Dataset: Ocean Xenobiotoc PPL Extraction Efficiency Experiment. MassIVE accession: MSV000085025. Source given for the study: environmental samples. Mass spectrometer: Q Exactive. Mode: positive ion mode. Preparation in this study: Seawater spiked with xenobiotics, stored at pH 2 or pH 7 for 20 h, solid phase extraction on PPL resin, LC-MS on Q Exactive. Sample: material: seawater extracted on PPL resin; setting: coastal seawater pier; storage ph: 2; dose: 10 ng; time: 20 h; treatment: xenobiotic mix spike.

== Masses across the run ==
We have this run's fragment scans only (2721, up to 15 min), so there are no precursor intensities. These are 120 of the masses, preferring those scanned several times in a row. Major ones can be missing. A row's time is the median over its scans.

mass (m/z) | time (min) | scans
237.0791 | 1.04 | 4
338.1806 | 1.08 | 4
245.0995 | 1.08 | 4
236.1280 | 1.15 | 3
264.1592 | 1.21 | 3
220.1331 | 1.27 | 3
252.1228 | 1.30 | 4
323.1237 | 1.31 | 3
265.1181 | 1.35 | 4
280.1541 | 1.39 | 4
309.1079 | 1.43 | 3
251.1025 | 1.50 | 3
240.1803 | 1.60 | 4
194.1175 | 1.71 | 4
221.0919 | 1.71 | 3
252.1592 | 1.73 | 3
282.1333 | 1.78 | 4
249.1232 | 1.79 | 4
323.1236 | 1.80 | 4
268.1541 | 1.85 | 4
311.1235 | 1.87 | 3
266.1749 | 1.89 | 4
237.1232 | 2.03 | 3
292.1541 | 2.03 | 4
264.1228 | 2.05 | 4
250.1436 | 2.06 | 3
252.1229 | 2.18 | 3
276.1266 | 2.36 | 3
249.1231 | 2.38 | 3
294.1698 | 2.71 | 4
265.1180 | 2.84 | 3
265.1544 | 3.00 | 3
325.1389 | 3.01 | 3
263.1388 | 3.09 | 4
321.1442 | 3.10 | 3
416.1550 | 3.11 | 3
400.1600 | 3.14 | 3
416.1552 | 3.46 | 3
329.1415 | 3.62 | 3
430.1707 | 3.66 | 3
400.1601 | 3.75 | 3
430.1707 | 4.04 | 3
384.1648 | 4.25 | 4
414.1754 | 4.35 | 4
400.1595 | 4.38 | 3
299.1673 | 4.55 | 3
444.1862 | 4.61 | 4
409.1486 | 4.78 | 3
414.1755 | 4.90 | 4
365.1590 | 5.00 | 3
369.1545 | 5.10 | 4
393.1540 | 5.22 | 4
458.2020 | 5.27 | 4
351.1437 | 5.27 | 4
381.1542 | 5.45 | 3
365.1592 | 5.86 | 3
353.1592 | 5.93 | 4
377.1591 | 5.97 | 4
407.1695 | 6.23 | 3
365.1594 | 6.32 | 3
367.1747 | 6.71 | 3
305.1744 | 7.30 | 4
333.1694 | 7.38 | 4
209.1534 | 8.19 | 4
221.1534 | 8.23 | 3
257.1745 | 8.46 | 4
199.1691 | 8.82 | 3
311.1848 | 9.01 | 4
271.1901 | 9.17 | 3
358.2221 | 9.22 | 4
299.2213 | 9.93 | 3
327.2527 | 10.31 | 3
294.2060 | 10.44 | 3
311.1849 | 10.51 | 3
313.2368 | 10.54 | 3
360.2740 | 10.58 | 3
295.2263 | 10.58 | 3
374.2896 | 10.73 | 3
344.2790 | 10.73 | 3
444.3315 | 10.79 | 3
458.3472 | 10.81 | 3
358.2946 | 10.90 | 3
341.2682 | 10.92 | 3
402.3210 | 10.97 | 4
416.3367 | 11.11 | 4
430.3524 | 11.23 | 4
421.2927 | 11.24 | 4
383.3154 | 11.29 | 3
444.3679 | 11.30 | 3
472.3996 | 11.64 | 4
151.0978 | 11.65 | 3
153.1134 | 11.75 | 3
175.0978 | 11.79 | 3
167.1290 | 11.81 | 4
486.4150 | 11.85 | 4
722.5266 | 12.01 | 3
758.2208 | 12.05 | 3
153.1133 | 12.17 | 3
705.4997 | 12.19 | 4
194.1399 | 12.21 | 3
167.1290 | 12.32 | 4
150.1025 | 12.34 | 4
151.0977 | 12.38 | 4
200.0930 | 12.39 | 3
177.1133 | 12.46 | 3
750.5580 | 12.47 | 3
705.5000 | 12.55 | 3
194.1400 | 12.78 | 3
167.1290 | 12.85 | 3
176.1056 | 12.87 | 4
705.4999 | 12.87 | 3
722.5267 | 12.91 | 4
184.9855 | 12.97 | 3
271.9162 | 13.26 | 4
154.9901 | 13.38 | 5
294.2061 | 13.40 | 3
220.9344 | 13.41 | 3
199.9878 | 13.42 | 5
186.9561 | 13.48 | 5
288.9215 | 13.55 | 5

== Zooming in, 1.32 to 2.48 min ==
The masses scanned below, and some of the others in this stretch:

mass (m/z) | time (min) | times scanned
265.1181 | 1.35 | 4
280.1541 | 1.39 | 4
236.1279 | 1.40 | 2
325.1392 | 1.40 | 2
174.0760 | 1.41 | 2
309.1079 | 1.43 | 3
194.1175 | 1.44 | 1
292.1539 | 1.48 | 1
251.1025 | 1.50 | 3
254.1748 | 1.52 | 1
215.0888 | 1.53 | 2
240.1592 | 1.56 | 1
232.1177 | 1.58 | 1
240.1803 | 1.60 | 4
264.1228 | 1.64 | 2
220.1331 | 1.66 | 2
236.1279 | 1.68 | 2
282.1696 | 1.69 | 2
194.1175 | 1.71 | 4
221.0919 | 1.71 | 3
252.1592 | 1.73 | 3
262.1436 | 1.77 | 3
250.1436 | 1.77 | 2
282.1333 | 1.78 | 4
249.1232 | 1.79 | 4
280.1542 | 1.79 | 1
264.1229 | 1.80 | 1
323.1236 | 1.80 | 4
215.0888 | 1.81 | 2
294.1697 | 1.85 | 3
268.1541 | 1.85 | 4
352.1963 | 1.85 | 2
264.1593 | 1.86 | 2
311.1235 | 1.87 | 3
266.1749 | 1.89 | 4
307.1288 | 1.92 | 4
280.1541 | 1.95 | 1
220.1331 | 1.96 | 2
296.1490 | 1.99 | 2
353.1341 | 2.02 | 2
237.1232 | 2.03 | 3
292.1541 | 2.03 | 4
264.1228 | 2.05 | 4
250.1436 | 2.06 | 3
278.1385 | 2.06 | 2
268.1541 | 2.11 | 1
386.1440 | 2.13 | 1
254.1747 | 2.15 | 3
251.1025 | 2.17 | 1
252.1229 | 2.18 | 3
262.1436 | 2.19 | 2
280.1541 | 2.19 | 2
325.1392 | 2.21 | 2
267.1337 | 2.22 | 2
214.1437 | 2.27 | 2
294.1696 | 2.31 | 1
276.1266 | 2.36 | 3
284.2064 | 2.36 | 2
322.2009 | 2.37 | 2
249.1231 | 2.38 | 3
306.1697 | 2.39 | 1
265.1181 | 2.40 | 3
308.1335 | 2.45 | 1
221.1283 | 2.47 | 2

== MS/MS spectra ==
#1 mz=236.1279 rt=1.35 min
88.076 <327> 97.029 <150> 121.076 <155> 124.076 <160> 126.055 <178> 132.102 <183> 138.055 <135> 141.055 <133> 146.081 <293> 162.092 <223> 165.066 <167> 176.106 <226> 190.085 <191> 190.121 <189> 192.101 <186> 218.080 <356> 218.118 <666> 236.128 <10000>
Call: Ion C13H18NO3+, likely [M+H]+ of C13H17NO3; structure open.
Peaks:
  m/z 88.076 C4H10NO+ (C9H8O2 lost)
  m/z 97.029 C5H5O2+ (C8H13NO lost)
  m/z 124.076 C7H10NO+ (C6H8O2 lost)
  m/z 126.055 C6H8NO2+ (C7H10O lost)
  m/z 132.102 C6H14NO2+ (C7H4O lost)
  m/z 138.055 C7H8NO2+ (C6H10O lost)
  m/z 141.055 C7H9O3+ (C6H9N lost)
  m/z 146.081 C6H12NO3+ (C7H6 lost)
  m/z 162.092 C10H12NO+ (C3H6O2 lost)
  m/z 176.106 C11H14NO+ (C2H4O2 lost)
  m/z 192.101 C11H14NO2+ (C2H4O lost)
  m/z 218.118 C13H16NO2+ (H2O lost)
  m/z 236.128 precursor

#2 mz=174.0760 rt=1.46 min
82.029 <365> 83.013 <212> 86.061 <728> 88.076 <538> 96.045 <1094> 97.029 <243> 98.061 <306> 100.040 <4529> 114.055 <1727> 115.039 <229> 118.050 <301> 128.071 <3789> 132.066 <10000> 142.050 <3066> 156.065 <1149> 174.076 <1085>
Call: Composition C7H12NO4+; not identified further.
Peaks:
  m/z 86.061 C4H8NO+ (C3H4O3 lost)
  m/z 88.076 C4H10NO+ (C3H2O3 lost)
  m/z 96.045 C5H6NO+ (C2H6O3 lost)
  m/z 100.040 C4H6NO2+ (C3H6O2 lost)
  m/z 114.055 C5H8NO2+ (C2H4O2 lost)
  m/z 128.071 C6H10NO2+ (CH2O2 lost)
  m/z 132.066 C5H10NO3+ (C2H2O lost)
  m/z 142.050 C6H8NO3+ (CH4O lost)
  m/z 156.065 C7H10NO3+ (H2O lost)
  m/z 174.076 precursor

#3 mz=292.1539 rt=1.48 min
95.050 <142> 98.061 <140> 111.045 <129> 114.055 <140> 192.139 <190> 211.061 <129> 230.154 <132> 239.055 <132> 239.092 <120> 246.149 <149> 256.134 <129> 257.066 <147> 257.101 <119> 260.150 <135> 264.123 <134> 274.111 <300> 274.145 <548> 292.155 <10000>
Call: Composition C16H22NO4+; not identified further.
Peaks:
  m/z 95.050 C6H7O+ (C10H15NO3 lost)
  m/z 98.061 C5H8NO+ (C11H14O3 lost)
  m/z 111.045 C6H7O2+ (C10H15NO2 lost)
  m/z 114.055 C5H8NO2+ (C11H14O2 lost)
  m/z 192.139 C12H18NO+ (C4H4O3 lost)
  m/z 230.154 C15H20NO+ (CH2O3 lost)
  m/z 246.149 C15H20NO2+ (CH2O2 lost)
  m/z 256.134 C16H18NO2+ (2 H2O lost)
  m/z 264.123 C14H18NO4+ (C2H4 lost)
  m/z 274.145 C16H20NO3+ (H2O lost)
  m/z 292.155 precursor

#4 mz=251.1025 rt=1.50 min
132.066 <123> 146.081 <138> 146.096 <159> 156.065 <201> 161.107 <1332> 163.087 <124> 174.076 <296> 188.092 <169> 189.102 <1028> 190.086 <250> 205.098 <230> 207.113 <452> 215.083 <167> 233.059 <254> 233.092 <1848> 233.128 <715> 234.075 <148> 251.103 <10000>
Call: Composition C12H15N2O4+; not identified further.
Peaks:
  m/z 132.066 C5H10NO3+ (C7H5NO lost)
  m/z 146.081 C6H12NO3+ (C6H3NO lost)
  m/z 146.096 C10H12N+ (C2H3NO4 lost)
  m/z 156.065 C7H10NO3+ (C5H5NO lost)
  m/z 161.107 C10H13N2+ (C2H2O4 lost)
  m/z 163.087 C9H11N2O+ (C3H4O3 lost)
  m/z 174.076 C7H12NO4+ (C5H3N lost)
  m/z 189.102 C11H13N2O+ (CH2O3 lost)
  m/z 190.086 C11H12NO2+ (CH3NO2 lost)
  m/z 205.098 C11H13N2O2+ (CH2O2 lost)
  m/z 207.113 C11H15N2O2+ (CO2 lost)
  m/z 233.092 C12H13N2O3+ (H2O lost)
  m/z 251.103 precursor

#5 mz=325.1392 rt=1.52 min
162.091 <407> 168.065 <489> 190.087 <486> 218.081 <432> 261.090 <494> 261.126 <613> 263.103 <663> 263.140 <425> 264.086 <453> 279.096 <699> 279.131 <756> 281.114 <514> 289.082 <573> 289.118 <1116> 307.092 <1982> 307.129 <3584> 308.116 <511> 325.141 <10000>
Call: Ion C15H21N2O6+, likely [M+H]+ of C15H20N2O6; structure open. A better scan would help confirm this.
Peaks:
  m/z 162.091 C10H12NO+ (C5H9NO5 lost)
  m/z 168.065 C8H10NO3+ (C7H11NO3 lost)
  m/z 190.087 C11H12NO2+ (C4H9NO4 lost)
  m/z 218.081 C12H12NO3+ (C3H9NO3 lost)
  m/z 263.103 C13H15N2O4+ (C2H6O2 lost)
  m/z 263.140 C14H19N2O3+ (CH2O3 lost)
  m/z 281.114 C13H17N2O5+ (C2H4O lost)
  m/z 289.118 C15H17N2O4+ (2 H2O lost)
  m/z 307.129 C15H19N2O5+ (H2O lost)
  m/z 325.141 precursor

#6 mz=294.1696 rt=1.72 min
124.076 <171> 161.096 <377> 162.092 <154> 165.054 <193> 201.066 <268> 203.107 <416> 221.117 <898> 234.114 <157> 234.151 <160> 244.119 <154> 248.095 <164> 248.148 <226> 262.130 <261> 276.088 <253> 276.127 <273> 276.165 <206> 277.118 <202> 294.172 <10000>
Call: Composition C16H24NO4+; not identified further.

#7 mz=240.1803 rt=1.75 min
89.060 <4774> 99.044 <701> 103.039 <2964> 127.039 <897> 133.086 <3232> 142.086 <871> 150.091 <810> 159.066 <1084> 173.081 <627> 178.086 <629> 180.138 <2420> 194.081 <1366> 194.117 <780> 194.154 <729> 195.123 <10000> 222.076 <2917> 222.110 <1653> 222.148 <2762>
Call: Ion C10H26NO5+, likely [M+NH4]+ of C10H22O5; structure open. A better scan would help confirm this.
Peaks:
  m/z 89.060 C4H9O2+
  m/z 99.044 C5H7O2+
  m/z 103.039 C4H7O3+
  m/z 195.123 C8H19O5+ (C2H7N lost)

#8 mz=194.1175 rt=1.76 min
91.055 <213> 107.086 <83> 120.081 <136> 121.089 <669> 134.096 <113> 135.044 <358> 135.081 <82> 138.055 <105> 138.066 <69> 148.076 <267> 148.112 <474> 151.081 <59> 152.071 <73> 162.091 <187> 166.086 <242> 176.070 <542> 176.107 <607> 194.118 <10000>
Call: Ion C11H16NO2+, likely [M+H]+ of C11H15NO2; structure open.
Peaks:
  m/z 91.055 C7H7+ (C4H9NO2 lost)
  m/z 107.086 C8H11+ (C3H5NO2 lost)
  m/z 120.081 C8H10N+ (C3H6O2 lost)
  m/z 134.096 C9H12N+ (C2H4O2 lost)
  m/z 135.044 C8H7O2+ (C3H9N lost)
  m/z 135.081 C9H11O+ (C2H5NO lost)
  m/z 138.055 C7H8NO2+ (C4H8 lost)
  m/z 148.076 C9H10NO+ (C2H6O lost)
  m/z 148.112 C10H14N+ (CH2O2 lost)
  m/z 152.071 C8H10NO2+ (C3H6 lost)
  m/z 162.091 C10H12NO+ (CH4O lost)
  m/z 166.086 C9H12NO2+ (C2H4 lost)
  m/z 176.107 C11H14NO+ (H2O lost)
  m/z 194.118 precursor

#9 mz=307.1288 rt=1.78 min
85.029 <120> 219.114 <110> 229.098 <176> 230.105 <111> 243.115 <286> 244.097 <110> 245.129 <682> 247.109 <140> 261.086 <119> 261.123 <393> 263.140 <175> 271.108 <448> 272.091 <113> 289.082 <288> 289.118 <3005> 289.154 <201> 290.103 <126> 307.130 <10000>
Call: Composition C15H19N2O5+; not identified further.

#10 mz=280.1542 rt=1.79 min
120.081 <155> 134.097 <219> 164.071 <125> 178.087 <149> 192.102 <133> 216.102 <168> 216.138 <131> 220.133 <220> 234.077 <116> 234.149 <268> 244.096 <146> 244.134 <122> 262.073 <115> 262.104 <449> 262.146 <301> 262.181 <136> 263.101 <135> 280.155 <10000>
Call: Tentative composition C15H22NO4+.
Peaks:
  m/z 120.081 C8H10N+ (C7H12O4 lost)
  m/z 134.097 C9H12N+ (C6H10O4 lost)
  m/z 164.071 C9H10NO2+ (C6H12O2 lost)
  m/z 178.087 C10H12NO2+ (C5H10O2 lost)
  m/z 192.102 C11H14NO2+ (C4H8O2 lost)
  m/z 216.102 C13H14NO2+
  m/z 216.138 C14H18NO+ (CH2O2 + H2O lost)
  m/z 234.149 C14H20NO2+ (CH2O2 lost)
  m/z 244.134 C15H18NO2+ (2 H2O lost)
  m/z 280.155 precursor

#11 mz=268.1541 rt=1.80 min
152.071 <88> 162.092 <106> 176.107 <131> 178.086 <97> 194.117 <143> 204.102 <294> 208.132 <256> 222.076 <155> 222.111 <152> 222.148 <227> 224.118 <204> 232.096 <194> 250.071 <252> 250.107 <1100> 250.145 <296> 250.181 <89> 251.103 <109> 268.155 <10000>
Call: Composition C14H22NO4+; not identified further. This ion alone may not settle the call.

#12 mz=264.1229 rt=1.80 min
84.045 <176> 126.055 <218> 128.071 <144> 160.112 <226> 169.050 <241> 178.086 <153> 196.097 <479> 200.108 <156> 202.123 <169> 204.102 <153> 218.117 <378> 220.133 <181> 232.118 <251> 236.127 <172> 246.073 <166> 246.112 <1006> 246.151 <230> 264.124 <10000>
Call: Composition C14H18NO4+; not identified further.
Peaks:
  m/z 84.045 C4H6NO+ (C10H12O3 lost)
  m/z 126.055 C6H8NO2+ (C8H10O2 lost)
  m/z 128.071 C6H10NO2+ (C8H8O2 lost)
  m/z 160.112 C11H14N+ (C3H4O4 lost)
  m/z 169.050 C8H9O4+ (C6H9N lost)
  m/z 178.086 C10H12NO2+ (C4H6O2 lost)
  m/z 196.097 C10H14NO3+ (C4H4O lost)
  m/z 200.108 C13H14NO+ (CH2O2 + H2O lost)
  m/z 202.123 C13H16NO+ (CH2O3 lost)
  m/z 204.102 C12H14NO2+ (C2H4O2 lost)
  m/z 220.133 C13H18NO2+ (CO2 lost)
  m/z 264.124 precursor

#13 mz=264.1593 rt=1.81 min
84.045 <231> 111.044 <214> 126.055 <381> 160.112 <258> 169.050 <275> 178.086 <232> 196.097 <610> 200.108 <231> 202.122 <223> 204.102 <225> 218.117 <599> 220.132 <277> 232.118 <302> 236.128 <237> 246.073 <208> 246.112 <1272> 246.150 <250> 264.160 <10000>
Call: Tentative composition C15H22NO3+.
Peaks:
  m/z 84.045 C4H6NO+ (C11H16O2 lost)
  m/z 111.044 C6H7O2+ (C9H15NO lost)
  m/z 126.055 C6H8NO2+ (C9H14O lost)
  m/z 160.112 C11H14N+ (C4H8O3 lost)
  m/z 178.086 C10H12NO2+ (C5H10O lost)
  m/z 196.097 C10H14NO3+ (C5H8 lost)
  m/z 200.108 C13H14NO+
  m/z 202.122 C13H16NO+ (C2H6O2 lost)
  m/z 204.102 C12H14NO2+ (C3H8O lost)
  m/z 218.117 C13H16NO2+ (C2H6O lost)
  m/z 236.128 C13H18NO3+ (C2H4 lost)
  m/z 246.150 C15H20NO2+ (H2O lost)
  m/z 264.160 precursor

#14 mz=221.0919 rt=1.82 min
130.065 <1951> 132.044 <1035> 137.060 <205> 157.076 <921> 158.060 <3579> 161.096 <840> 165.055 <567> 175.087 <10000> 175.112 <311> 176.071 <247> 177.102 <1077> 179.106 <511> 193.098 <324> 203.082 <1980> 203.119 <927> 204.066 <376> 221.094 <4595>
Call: [M+H]+ of C11H12N2O3; best candidate, uncertain: Oxindolylalanine, NC(CC1C(=O)Nc2ccccc21)C(=O)O.
Structure candidates for C11H12N2O3 [M+H]+, most likely first:
  Oxindolylalanine, NC(CC1C(=O)Nc2ccccc21)C(=O)O, p=0.62
  O=C(O)C1CC2c3ccccc3NOC2N1, p=0.04
  2-(3-amino-2-oxo-3,4-dihydro-1H-quinolin-4-yl)acetic acid, NC1C(=O)Nc2ccccc2C1CC(=O)O, p=0.04
  O=C(O)C1CC2(O)c3ccccc3NC2N1, p=0.03
  other, p=0.27
Peaks:
  m/z 130.065 C9H8N+ (C2H5NO3 lost)
  m/z 132.044 C8H6NO+ (C3H7NO2 lost)
  m/z 157.076 C10H9N2+ (CH2O2 + H2O lost)
  m/z 158.060 C10H8NO+ (CH5NO2 lost)
  m/z 165.055 C9H9O3+ (C2H4N2 lost)
  m/z 175.087 C10H11N2O+ (CH2O2 lost)
  m/z 177.102 C10H13N2O+ (CO2 lost)
  m/z 203.082 C11H11N2O2+ (H2O lost)
  m/z 221.094 precursor

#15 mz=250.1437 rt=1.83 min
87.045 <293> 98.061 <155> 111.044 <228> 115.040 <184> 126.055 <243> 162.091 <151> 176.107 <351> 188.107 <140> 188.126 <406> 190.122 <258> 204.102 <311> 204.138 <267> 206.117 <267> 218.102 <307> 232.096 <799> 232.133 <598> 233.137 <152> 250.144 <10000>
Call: Composition C14H20NO3+; not identified further.
Peaks:
  m/z 87.045 C4H7O2+ (C10H13NO lost)
  m/z 98.061 C5H8NO+ (C9H12O2 lost)
  m/z 111.044 C6H7O2+ (C8H13NO lost)
  m/z 115.040 C5H7O3+ (C9H13N lost)
  m/z 126.055 C6H8NO2+ (C8H12O lost)
  m/z 162.091 C10H12NO+ (C4H8O2 lost)
  m/z 176.107 C11H14NO+ (C3H6O2 lost)
  m/z 188.107 C12H14NO+ (C2H6O2 lost)
  m/z 190.122 C12H16NO+ (C2H4O2 lost)
  m/z 204.102 C12H14NO2+ (C2H6O lost)
  m/z 206.117 C12H16NO2+ (C2H4O lost)
  m/z 232.133 C14H18NO2+ (H2O lost)
  m/z 250.144 precursor

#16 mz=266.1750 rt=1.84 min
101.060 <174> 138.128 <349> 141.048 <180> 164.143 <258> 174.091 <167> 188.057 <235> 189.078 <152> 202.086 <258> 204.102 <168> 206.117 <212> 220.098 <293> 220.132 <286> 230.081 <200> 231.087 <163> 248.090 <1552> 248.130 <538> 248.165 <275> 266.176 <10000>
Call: Tentative composition C15H24NO3+. A better scan would help confirm this.

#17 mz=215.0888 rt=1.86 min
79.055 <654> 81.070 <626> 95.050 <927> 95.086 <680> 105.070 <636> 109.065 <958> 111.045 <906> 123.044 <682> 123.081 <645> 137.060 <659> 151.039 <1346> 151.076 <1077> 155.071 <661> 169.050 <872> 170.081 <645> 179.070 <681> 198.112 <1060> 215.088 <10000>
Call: Small ions: 170.081 C8H12NO3+, 105.070 C8H9+, 79.055 C6H7+. Formula: undetermined. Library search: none.

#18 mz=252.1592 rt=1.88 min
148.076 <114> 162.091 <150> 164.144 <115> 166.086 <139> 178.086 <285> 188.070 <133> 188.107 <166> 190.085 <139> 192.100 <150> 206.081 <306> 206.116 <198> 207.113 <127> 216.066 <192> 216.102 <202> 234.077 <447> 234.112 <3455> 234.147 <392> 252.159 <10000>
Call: Tentative composition C14H22NO3+.

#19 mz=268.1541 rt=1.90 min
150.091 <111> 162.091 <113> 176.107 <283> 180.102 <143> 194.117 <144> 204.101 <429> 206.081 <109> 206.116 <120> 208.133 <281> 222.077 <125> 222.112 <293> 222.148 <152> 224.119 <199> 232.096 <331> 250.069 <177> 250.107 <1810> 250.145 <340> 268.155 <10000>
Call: Composition C14H22NO4+; not identified further.

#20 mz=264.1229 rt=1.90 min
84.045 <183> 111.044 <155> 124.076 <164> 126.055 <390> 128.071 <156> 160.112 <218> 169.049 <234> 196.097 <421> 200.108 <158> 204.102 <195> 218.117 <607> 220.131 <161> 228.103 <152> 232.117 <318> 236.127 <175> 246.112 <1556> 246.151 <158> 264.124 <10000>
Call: Composition C14H18NO4+; not identified further.
Peaks:
  m/z 84.045 C4H6NO+ (C10H12O3 lost)
  m/z 111.044 C6H7O2+ (C8H11NO2 lost)
  m/z 124.076 C7H10NO+ (C7H8O3 lost)
  m/z 126.055 C6H8NO2+ (C8H10O2 lost)
  m/z 128.071 C6H10NO2+ (C8H8O2 lost)
  m/z 160.112 C11H14N+ (C3H4O4 lost)
  m/z 169.049 C8H9O4+ (C6H9N lost)
  m/z 196.097 C10H14NO3+ (C4H4O lost)
  m/z 200.108 C13H14NO+ (CH2O2 + H2O lost)
  m/z 204.102 C12H14NO2+ (C2H4O2 lost)
  m/z 218.117 C13H16NO2+ (CH2O2 lost)
  m/z 228.103 C14H14NO2+ (2 H2O lost)
  m/z 264.124 precursor

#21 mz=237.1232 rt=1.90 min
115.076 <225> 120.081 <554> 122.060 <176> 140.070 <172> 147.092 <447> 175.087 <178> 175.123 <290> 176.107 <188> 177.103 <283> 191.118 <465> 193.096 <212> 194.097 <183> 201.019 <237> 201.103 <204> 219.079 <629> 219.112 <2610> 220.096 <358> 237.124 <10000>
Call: Tentative composition C12H17N2O3+.

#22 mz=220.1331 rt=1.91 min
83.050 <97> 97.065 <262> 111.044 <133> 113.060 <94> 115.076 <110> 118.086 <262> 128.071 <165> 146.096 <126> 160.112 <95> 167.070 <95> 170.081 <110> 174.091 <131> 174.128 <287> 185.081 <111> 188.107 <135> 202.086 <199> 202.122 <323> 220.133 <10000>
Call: Ion C13H18NO2+, likely [M+H]+ of C13H17NO2; structure open.
Peaks:
  m/z 83.050 C5H7O+ (C8H11NO lost)
  m/z 97.065 C6H9O+ (C7H9NO lost)
  m/z 111.044 C6H7O2+ (C7H11N lost)
  m/z 113.060 C6H9O2+ (C7H9N lost)
  m/z 115.076 C6H11O2+ (C7H7N lost)
  m/z 118.086 C5H12NO2+ (C8H6 lost)
  m/z 128.071 C6H10NO2+ (C7H8 lost)
  m/z 146.096 C10H12N+ (C3H6O2 lost)
  m/z 160.112 C11H14N+ (C2H4O2 lost)
  m/z 174.091 C11H12NO+ (C2H6O lost)
  m/z 174.128 C12H16N+ (CH2O2 lost)
  m/z 188.107 C12H14NO+ (CH4O lost)
  m/z 202.122 C13H16NO+ (H2O lost)
  m/z 220.133 precursor

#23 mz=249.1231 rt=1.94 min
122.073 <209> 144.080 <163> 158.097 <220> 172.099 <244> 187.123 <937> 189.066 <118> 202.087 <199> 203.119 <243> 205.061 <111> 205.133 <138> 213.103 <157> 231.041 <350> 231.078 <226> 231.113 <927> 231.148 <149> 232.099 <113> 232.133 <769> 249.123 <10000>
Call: Ion C13H17N2O3+, likely [M+H]+ of C13H16N2O3; structure open.
Peaks:
  m/z 122.073 C8H10O+•
  m/z 144.080 C10H10N+ (C3H7NO3 lost)
  m/z 158.097 C11H12N+ (C2H5NO3 lost)
  m/z 172.099 C11H12N2+•
  m/z 187.123 C12H15N2+ (CH2O3 lost)
  m/z 189.066 C10H9N2O2+ (C3H8O lost)
  m/z 202.087 C12H12NO2+ (CH5NO lost)
  m/z 203.119 C12H15N2O+ (CH2O2 lost)
  m/z 205.061 C10H9N2O3+ (C3H8 lost)
  m/z 205.133 C12H17N2O+ (CO2 lost)
  m/z 213.103 C13H13N2O+ (2 H2O lost)
  m/z 231.113 C13H15N2O2+ (H2O lost)
  m/z 249.123 precursor

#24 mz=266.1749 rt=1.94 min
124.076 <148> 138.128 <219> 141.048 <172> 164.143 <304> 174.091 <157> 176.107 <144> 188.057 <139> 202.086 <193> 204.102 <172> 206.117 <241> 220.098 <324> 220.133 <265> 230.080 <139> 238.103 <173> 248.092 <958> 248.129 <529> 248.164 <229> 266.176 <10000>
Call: Tentative composition C15H24NO3+.

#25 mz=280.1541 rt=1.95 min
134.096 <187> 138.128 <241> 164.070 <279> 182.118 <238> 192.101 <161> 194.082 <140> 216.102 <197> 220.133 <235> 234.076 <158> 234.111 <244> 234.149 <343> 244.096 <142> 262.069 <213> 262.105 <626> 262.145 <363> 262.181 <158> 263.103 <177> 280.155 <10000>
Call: Composition C15H22NO4+; not identified further.
Peaks:
  m/z 134.096 C9H12N+ (C6H10O4 lost)
  m/z 138.128 C9H16N+ (C6H6O4 lost)
  m/z 164.070 C9H10NO2+ (C6H12O2 lost)
  m/z 182.118 C10H16NO2+ (C5H6O2 lost)
  m/z 192.101 C11H14NO2+ (C4H8O2 lost)
  m/z 194.082 C10H12NO3+ (C5H10O lost)
  m/z 216.102 C13H14NO2+
  m/z 220.133 C13H18NO2+ (C2H4O2 lost)
  m/z 234.149 C14H20NO2+ (CH2O2 lost)
  m/z 262.145 C15H20NO3+ (H2O lost)
  m/z 280.155 precursor

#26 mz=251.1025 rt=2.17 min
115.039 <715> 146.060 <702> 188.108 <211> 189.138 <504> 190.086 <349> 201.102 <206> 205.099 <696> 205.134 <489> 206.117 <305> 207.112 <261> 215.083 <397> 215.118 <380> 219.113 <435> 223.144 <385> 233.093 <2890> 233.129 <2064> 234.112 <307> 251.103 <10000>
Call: Composition C12H15N2O4+; not identified further.

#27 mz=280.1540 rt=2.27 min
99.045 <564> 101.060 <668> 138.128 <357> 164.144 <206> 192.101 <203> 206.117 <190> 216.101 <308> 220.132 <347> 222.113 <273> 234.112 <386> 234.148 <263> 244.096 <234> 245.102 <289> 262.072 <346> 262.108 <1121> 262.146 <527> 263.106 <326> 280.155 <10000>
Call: Tentative composition C15H22NO4+.
Peaks:
  m/z 99.045 C5H7O2+ (C10H15NO2 lost)
  m/z 101.060 C5H9O2+ (C10H13NO2 lost)
  m/z 138.128 C9H16N+ (C6H6O4 lost)
  m/z 164.144 C11H18N+ (C4H4O4 lost)
  m/z 216.101 C13H14NO2+
  m/z 222.113 C12H16NO3+ (C3H6O lost)
  m/z 280.155 precursor

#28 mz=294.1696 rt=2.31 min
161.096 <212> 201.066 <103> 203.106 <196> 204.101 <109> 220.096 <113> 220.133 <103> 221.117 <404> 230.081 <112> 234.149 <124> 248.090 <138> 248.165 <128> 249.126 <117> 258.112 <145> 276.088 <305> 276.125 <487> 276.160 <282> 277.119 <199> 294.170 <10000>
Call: Tentative composition C16H24NO4+.
Peaks:
  m/z 161.096 C11H13O+ (C5H11NO3 lost)
  m/z 203.106 C13H15O2+ (C3H9NO2 lost)
  m/z 220.133 C13H18NO2+ (C3H6O2 lost)
  m/z 221.117 C13H17O3+ (C3H7NO lost)
  m/z 234.149 C14H20NO2+ (C2H4O2 lost)
  m/z 248.165 C15H22NO2+ (CH2O2 lost)
  m/z 276.160 C16H22NO3+ (H2O lost)
  m/z 294.170 precursor

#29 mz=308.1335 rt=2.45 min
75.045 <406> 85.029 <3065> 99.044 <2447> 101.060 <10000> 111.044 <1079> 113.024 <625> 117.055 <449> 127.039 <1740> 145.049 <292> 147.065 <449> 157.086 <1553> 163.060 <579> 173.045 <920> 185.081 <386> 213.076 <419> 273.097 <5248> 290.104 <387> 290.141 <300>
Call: Tentative composition C12H22NO8+.
Peaks:
  m/z 75.045 C3H7O2+
  m/z 85.029 C4H5O2+
  m/z 99.044 C5H7O2+
  m/z 101.060 C5H9O2+
  m/z 111.044 C6H7O2+ (C6H15NO6 lost)
  m/z 113.024 C5H5O3+ (C7H17NO5 lost)
  m/z 117.055 C5H9O3+ (C7H13NO5 lost)
  m/z 127.039 C6H7O3+ (C6H15NO5 lost)
  m/z 147.065 C6H11O4+ (C6H11NO4 lost)
  m/z 157.086 C8H13O3+ (C4H9NO5 lost)
  m/z 163.060 C6H11O5+ (C6H11NO3 lost)
  m/z 173.045 C7H9O5+ (C5H13NO3 lost)
  m/z 213.076 C10H13O5+
  m/z 273.097 C12H17O7+ (H2O + NH3 lost)

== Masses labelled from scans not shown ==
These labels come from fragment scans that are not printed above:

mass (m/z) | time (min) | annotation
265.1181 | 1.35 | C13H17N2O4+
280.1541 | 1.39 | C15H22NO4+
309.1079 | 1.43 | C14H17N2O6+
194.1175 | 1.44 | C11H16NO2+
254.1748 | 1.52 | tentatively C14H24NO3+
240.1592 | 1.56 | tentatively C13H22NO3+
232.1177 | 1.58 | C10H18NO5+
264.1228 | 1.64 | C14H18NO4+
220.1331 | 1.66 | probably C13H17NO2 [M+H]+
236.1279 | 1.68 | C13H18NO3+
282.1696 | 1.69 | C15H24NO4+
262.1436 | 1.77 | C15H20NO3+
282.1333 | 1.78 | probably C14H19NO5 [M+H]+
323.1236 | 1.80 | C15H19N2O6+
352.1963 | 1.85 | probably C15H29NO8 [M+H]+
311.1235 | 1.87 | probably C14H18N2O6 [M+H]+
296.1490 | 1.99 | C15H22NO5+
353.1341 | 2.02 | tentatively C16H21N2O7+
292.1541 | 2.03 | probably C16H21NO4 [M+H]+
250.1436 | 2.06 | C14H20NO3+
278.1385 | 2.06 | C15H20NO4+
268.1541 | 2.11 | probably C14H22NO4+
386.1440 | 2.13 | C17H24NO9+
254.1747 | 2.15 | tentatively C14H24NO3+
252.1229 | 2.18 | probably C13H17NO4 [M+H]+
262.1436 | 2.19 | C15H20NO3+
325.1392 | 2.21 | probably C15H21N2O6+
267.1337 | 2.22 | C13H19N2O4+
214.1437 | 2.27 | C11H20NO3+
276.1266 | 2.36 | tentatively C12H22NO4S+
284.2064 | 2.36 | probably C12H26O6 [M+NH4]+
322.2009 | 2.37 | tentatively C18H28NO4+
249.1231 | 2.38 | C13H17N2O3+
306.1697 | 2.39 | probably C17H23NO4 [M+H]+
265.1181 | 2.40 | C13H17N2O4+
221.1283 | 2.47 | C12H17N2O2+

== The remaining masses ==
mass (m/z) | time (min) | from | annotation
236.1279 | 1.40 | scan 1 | probably C13H17NO3 [M+H]+
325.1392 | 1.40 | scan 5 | probably C15H20N2O6 [M+H]+
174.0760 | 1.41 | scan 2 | C7H12NO4+
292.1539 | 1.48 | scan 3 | C16H22NO4+
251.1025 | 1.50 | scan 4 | C12H15N2O4+
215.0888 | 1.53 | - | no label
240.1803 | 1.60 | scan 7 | probably C10H22O5 [M+NH4]+
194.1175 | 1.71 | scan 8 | probably C11H15NO2 [M+H]+
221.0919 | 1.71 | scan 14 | tentatively Oxindolylalanine, C11H12N2O3 [M+H]+
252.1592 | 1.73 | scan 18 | tentatively C14H22NO3+
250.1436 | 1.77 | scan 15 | C14H20NO3+
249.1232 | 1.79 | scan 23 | probably C13H16N2O3 [M+H]+
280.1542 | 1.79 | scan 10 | tentatively C15H22NO4+
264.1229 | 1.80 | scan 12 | C14H18NO4+
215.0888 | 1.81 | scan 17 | no label
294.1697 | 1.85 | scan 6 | probably C16H24NO4+
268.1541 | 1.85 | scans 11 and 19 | probably C14H22NO4+
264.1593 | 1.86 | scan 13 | tentatively C15H22NO3+
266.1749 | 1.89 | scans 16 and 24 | tentatively C15H24NO3+
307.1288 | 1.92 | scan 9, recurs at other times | probably C15H19N2O5+ (perhaps background, or a peak's tail)
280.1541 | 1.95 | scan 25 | C15H22NO4+
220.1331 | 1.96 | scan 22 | probably C13H17NO2 [M+H]+
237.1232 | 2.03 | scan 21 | tentatively C12H17N2O3+
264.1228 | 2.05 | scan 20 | C14H18NO4+
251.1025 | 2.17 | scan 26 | probably C12H15N2O4+
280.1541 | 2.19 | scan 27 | tentatively C15H22NO4+
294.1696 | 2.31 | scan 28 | tentatively C16H24NO4+
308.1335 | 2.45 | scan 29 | tentatively C12H22NO8+